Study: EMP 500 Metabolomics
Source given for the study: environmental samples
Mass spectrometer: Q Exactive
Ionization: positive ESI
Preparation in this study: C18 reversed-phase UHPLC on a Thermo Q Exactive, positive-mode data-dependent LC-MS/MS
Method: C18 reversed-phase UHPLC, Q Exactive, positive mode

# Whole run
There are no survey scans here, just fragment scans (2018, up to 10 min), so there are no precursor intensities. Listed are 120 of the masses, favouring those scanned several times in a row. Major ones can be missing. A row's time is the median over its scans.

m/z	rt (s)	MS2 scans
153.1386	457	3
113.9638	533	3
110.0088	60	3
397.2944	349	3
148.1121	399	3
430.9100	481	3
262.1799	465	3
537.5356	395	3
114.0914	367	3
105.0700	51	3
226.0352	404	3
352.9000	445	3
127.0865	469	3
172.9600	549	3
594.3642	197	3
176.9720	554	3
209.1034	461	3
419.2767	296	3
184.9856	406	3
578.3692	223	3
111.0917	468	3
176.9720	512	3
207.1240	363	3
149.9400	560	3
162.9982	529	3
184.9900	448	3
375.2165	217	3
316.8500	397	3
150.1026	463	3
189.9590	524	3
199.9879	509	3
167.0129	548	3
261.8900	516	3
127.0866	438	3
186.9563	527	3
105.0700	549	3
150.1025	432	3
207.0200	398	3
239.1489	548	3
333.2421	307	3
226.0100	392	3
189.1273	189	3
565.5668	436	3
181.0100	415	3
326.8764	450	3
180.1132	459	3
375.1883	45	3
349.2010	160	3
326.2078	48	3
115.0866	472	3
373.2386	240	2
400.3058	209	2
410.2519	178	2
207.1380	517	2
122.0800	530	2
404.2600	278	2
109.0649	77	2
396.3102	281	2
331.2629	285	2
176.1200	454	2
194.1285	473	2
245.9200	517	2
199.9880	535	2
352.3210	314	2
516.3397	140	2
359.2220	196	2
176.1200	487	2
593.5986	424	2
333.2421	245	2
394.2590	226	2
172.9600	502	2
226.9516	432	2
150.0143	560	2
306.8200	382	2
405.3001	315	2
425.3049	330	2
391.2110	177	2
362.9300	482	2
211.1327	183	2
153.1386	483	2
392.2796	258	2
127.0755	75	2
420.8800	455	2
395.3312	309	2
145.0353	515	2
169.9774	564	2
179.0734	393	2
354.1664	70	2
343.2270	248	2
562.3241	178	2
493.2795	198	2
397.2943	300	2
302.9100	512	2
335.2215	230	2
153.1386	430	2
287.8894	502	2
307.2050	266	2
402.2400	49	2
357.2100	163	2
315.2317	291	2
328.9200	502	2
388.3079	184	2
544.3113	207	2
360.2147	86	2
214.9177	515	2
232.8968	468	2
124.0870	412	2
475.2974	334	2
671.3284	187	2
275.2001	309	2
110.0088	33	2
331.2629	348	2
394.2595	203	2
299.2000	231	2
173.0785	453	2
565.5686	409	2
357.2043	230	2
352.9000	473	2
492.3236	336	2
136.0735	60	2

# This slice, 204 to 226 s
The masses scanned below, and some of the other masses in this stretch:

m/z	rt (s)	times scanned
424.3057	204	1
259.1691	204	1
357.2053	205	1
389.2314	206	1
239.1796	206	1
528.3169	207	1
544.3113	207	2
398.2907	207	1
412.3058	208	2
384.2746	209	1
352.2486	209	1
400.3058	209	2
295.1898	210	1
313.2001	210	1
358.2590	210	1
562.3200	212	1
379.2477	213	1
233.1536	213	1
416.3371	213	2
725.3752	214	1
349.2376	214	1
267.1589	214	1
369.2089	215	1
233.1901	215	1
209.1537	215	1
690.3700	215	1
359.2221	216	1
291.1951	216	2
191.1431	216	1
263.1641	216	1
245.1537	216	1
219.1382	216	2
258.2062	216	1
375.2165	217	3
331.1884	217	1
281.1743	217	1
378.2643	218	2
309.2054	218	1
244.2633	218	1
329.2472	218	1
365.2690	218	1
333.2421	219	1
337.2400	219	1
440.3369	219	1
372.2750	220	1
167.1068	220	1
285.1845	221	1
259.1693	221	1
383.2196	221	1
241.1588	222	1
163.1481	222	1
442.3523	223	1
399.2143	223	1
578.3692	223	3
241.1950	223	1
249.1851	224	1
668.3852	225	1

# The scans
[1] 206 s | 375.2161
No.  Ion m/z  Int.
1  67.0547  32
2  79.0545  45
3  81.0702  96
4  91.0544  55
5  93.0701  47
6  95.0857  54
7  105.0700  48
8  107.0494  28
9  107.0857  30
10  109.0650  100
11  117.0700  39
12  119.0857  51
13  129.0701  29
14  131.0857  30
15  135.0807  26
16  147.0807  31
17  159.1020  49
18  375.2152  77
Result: Peaks explained: 109.0650 C7H9O+, 95.0857 C7H11+, 91.0544 C7H7+, 81.0702 C6H9+. Composition C22H31O5+; not identified further. Confidence 1.00.

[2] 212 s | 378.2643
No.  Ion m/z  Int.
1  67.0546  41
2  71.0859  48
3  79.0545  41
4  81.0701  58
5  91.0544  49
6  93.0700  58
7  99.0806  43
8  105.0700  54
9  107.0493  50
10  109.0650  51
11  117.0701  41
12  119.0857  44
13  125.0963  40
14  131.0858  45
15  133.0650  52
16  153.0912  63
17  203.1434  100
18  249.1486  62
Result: Peaks explained: 249.1486 C15H21O3+, 203.1434 C14H19O+, 153.0912 C9H13O2+, 81.0701 C6H9+. Composition C22H36NO4+; not identified further. Confidence 1.00.

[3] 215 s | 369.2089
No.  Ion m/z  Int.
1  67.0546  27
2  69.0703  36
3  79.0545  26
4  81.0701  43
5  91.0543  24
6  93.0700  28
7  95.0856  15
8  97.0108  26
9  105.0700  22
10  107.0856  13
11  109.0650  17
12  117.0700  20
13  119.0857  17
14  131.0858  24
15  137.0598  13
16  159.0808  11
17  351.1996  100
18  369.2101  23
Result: Precursor loses H2O to 351.1996. Candidate ion formulas, none certain: C20H33O4S+, score 0.84. If C20H33O4S+: assigned ions: 351.1996 C20H31O3S+, 81.0701 C6H9+. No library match.

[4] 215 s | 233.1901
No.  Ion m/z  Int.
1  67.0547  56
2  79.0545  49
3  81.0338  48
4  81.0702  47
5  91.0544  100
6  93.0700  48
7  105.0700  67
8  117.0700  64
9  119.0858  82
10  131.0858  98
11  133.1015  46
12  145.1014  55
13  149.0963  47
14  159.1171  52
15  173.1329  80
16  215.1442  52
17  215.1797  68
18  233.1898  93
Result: Composition C16H25O+; not identified further. Confidence 1.00.

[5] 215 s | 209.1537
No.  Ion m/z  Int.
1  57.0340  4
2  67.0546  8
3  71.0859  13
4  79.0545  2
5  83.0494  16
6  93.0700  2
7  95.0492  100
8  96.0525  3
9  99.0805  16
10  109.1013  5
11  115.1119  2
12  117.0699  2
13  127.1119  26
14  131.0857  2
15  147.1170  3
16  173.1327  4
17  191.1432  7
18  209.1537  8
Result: Assigned product ions: 127.1119 C8H15O+, 99.0805 C6H11O+, 95.0492 C6H7O+, 83.0494 C5H7O+, 71.0859 C5H11+, 67.0546 C5H7+. Composition C13H21O2+; not identified further. Confidence 0.99.

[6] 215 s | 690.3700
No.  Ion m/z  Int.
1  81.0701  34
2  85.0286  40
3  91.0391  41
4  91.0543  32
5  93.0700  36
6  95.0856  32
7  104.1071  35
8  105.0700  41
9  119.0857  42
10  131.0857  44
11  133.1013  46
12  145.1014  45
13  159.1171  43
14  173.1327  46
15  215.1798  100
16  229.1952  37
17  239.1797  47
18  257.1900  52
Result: Assigned ions: 257.1900 C18H25O+, 215.1798 C16H23+. Composition C33H56NO14+; not identified further. Confidence 0.99. Class: Glycerolipids.

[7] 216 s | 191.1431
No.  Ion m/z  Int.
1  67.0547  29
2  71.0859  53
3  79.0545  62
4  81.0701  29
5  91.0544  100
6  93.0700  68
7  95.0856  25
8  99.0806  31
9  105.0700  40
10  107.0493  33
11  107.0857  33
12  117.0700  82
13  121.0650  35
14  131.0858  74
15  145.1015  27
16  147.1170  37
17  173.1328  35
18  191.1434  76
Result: Fragments: 117.0700 C9H9+, 91.0544 C7H7+. Composition C13H19O+; not identified further. Confidence 1.00.

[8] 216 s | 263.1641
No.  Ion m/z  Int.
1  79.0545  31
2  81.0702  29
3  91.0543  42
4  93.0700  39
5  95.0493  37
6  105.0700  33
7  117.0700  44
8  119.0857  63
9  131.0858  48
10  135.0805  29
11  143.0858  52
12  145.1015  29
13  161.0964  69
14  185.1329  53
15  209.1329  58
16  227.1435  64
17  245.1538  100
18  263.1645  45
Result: Peaks explained: 245.1538 C16H21O2+, 161.0964 C11H13O+. Composition C16H23O3+; not identified further. Confidence 1.00.

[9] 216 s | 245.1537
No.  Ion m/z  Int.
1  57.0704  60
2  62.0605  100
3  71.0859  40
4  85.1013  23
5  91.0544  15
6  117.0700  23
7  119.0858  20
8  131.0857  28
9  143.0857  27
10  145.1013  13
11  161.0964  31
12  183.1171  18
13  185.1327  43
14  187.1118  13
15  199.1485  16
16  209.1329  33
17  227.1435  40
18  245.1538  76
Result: Precursor loses H2O to 227.1435, 2 H2O to 209.1329, CH2O2 to 199.1485, C2H4O2 to 185.1327. Fragments: 227.1435 C16H19O+, 209.1329 C16H17+, 185.1327 C14H17+, 161.0964 C11H13O+, 71.0859 C5H11+, 57.0704 C4H9+. Composition C16H21O2+; not identified further. Confidence 0.99.

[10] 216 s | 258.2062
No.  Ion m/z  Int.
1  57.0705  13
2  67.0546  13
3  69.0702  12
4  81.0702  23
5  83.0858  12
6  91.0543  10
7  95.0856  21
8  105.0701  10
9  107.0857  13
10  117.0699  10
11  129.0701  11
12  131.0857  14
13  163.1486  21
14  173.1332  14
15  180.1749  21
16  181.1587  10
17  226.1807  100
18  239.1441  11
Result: Assigned ions: 226.1807 C13H24NO2+, 180.1749 C12H22N+, 173.1332 C13H17+, 163.1486 C12H19+, 95.0856 C7H11+, 81.0702 C6H9+. C14H28NO3+; most likely C14H27NO3 as [M+H]+. No structure assigned. Confidence 0.94.

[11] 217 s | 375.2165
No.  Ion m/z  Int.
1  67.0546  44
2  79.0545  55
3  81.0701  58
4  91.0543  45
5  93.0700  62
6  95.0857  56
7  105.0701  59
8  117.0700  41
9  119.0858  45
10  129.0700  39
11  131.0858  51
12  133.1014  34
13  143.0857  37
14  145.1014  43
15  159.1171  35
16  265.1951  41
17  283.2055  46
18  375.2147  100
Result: Fragment formulas: 283.2055 C20H27O+, 105.0701 C8H9+, 95.0857 C7H11+, 93.0700 C7H9+, 81.0701 C6H9+, 79.0545 C6H7+. Composition C22H31O5+; not identified further. Confidence 1.00.

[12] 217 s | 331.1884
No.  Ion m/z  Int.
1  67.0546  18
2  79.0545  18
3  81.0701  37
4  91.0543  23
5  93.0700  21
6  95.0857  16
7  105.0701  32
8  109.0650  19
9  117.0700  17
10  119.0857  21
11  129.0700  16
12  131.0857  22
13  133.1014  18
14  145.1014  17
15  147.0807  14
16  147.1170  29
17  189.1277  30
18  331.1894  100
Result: Composition C18H28NaO4+; not identified further. This ion alone may not settle the call. Confidence 0.97.

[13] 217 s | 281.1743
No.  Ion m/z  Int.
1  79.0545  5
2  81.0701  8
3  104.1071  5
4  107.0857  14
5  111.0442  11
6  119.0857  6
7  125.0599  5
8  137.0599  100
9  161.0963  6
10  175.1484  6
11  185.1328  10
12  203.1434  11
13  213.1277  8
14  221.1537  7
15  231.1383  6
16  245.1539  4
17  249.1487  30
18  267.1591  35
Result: Precursor loses CH4O to 249.1487. Assigned ions: 267.1591 C15H23O4+, 137.0599 C8H9O2+. C16H25O4+; most likely C16H24O4 as [M+H]+. No structure assigned. Confidence 0.86.

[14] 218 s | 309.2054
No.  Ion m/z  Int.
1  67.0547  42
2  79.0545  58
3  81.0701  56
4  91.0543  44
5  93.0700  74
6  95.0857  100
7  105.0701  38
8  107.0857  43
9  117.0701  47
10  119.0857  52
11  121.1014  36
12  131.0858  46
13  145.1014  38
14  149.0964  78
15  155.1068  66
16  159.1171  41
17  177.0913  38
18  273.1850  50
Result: Fragments: 149.0964 C10H13O+, 95.0857 C7H11+, 93.0700 C7H9+. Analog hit: FA 18:2;O3 | [M+H-H2O]+ | delta -2.0157 | -H2. Ion formula C18H29O4+. The formula is firmer than the structure.

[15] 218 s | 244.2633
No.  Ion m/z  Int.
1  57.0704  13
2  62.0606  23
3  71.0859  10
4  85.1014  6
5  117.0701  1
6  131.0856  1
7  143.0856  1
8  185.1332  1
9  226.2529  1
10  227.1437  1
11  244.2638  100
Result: Assigned product ions: 85.1014 C6H13+, 71.0859 C5H11+, 62.0606 C2H8NO+, 57.0704 C4H9+. C15H34NO+; most likely C15H33NO as [M+H]+. No structure assigned. Confidence 0.99.
Candidates for C15H33NO [M+H]+, with the chance of each: 2-(tridecan-2-ylamino)ethanol, CCCCCCCCCCCC(C)NCCO 0.16; none of these 0.84

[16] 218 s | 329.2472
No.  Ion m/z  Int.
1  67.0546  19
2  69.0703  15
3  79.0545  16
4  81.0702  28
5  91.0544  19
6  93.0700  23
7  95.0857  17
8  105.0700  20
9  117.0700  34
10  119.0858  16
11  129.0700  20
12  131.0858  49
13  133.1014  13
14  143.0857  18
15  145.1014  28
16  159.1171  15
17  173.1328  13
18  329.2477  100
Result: Fragment formulas: 117.0700 C9H9+, 93.0700 C7H9+, 81.0702 C6H9+. Composition C22H33O2+; not identified further. Confidence 1.00.

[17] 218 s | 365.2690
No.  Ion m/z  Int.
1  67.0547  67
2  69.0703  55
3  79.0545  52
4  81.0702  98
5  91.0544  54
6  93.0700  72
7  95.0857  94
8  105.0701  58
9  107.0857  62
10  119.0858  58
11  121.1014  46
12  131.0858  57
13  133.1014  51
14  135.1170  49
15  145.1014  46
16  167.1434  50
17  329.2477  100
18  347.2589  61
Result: Precursor loses H2O to 347.2589, 2 H2O to 329.2477. Ion formula probably C22H37O4+. This scan alone may not settle the call. Confidence 0.85.

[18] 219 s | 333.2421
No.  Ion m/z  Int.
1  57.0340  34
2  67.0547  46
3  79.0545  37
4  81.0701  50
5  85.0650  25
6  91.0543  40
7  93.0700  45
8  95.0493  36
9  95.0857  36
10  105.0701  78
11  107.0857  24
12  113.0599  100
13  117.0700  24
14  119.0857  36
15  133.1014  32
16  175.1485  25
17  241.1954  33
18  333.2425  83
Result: Fragment formulas: 113.0599 C6H9O2+, 105.0701 C8H9+, 81.0701 C6H9+. Composition C21H33O3+; not identified further. Confidence 1.00.

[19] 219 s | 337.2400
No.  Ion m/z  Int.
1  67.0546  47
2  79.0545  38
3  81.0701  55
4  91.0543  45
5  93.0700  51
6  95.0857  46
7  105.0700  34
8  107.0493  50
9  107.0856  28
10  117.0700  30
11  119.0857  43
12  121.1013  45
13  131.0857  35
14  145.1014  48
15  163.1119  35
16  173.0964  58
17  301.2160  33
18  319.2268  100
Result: Assigned product ions: 319.2268 C20H31O3+, 173.0964 C12H13O+, 81.0701 C6H9+. Composition C20H33O4+; not identified further. Confidence 1.00.

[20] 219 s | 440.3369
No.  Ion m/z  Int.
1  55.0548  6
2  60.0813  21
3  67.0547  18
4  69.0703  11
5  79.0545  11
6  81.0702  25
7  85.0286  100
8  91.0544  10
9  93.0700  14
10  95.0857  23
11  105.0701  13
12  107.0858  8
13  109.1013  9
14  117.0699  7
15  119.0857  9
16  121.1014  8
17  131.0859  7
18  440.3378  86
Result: Assigned product ions: 85.0286 C4H5O2+, 81.0702 C6H9+. CAR 18:2;O, C25H45NO5, [M+H]+; acylcarnitine by its class-specific fragments.

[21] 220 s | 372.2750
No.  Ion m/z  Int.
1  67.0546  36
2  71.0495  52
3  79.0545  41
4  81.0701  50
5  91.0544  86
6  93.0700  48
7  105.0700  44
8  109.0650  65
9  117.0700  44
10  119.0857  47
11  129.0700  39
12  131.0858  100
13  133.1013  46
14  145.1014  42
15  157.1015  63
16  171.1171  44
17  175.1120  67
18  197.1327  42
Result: C20H38NO5+; most likely C20H34O5 as [M+NH4]+. No structure assigned. Confidence 0.93.

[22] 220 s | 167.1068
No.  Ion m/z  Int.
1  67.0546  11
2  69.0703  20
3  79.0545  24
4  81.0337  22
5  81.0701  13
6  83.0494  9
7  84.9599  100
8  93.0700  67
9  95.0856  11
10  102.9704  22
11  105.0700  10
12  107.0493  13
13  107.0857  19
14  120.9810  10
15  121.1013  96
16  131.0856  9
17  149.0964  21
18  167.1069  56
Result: Precursor loses H2O to 149.0964, C2H4O2 to 107.0857. Composition C10H15O2+; not identified further. Confidence 1.00.

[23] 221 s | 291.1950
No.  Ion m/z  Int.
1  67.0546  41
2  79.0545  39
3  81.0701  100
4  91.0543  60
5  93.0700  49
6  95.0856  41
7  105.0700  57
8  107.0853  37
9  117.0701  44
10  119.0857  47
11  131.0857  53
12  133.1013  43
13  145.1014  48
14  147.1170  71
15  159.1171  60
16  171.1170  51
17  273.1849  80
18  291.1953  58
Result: Assigned product ions: 273.1849 C18H25O2+, 159.1171 C12H15+, 147.1170 C11H15+, 81.0701 C6H9+. Composition C18H27O3+; not identified further. Confidence 1.00.

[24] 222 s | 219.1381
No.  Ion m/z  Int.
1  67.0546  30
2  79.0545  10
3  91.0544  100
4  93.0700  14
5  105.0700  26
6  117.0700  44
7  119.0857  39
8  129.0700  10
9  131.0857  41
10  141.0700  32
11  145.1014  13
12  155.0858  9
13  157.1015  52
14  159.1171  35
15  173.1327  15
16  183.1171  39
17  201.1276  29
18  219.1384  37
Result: Peaks explained: 157.1015 C12H13+, 91.0544 C7H7+. Composition C14H19O2+; not identified further. Confidence 1.00.

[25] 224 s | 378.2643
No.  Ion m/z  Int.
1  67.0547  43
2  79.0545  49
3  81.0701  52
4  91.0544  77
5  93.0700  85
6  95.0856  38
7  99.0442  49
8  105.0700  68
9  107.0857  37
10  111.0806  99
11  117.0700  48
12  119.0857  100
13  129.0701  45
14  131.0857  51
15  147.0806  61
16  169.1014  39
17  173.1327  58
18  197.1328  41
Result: Peaks explained: 119.0857 C9H11+, 111.0806 C7H11O+. Composition C22H36NO4+; not identified further. Confidence 1.00.

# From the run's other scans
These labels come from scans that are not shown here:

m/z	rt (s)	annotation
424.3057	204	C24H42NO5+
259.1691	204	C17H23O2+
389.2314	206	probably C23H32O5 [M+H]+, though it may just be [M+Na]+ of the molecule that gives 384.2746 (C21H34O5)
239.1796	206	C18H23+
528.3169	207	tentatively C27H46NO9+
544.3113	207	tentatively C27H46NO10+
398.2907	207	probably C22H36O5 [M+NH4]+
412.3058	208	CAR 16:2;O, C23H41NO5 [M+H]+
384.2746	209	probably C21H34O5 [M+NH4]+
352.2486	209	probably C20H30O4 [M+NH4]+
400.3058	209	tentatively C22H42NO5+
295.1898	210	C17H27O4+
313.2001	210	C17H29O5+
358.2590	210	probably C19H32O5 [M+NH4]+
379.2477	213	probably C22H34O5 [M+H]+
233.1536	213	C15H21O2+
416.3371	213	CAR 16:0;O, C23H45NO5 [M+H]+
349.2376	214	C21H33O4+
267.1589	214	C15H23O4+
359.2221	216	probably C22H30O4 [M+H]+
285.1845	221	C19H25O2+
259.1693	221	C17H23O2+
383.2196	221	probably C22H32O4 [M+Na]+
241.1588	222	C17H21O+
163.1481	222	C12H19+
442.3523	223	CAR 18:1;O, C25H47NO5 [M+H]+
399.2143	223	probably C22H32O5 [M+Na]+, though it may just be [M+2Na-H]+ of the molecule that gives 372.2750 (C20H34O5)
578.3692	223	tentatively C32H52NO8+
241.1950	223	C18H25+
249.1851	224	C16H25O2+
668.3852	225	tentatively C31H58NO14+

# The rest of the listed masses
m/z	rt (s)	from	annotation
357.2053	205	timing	probably [M+Na]+ of the molecule that gives 352.2486 (C20H30O4)
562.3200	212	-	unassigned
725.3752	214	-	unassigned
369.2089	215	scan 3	unassigned
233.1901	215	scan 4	C16H25O+
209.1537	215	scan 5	C13H21O2+
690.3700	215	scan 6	C33H56NO14+
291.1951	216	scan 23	C18H27O3+
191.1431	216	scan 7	C13H19O+
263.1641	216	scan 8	C16H23O3+
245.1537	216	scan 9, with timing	probably [M+H-2H2O]+ of the molecule that gives 281.1743 (C16H24O4)
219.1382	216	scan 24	C14H19O2+
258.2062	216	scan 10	probably C14H27NO3 [M+H]+
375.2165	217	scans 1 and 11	C22H31O5+
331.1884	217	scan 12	probably C18H28NaO4+
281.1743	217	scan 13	probably C16H24O4 [M+H]+
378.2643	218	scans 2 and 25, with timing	probably [M+NH4]+ of the molecule that gives 383.2196 (C22H32O4)
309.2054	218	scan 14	C18H29O4+
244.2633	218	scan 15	probably C15H33NO [M+H]+
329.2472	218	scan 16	C22H33O2+
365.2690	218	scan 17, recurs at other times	tentatively C22H37O4+ (perhaps background, or a peak's tail)
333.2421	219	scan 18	C21H33O3+
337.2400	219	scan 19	C20H33O4+
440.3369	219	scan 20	CAR 18:2;O, C25H45NO5 [M+H]+
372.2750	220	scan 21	probably C20H34O5 [M+NH4]+
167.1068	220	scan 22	C10H15O2+

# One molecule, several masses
- At 209 s, 2 masses probably come from one molecule, C20H30O4: 352.2486 [M+NH4]+ and 357.2053 [M+Na]+.
- At 217 s, 2 masses probably come from one molecule, C16H24O4: 281.1743 [M+H]+ and 245.1537 [M+H-2H2O]+.
- At 221 s, 2 masses probably come from one molecule, C22H32O4: 383.2196 [M+Na]+ and 378.2643 [M+NH4]+.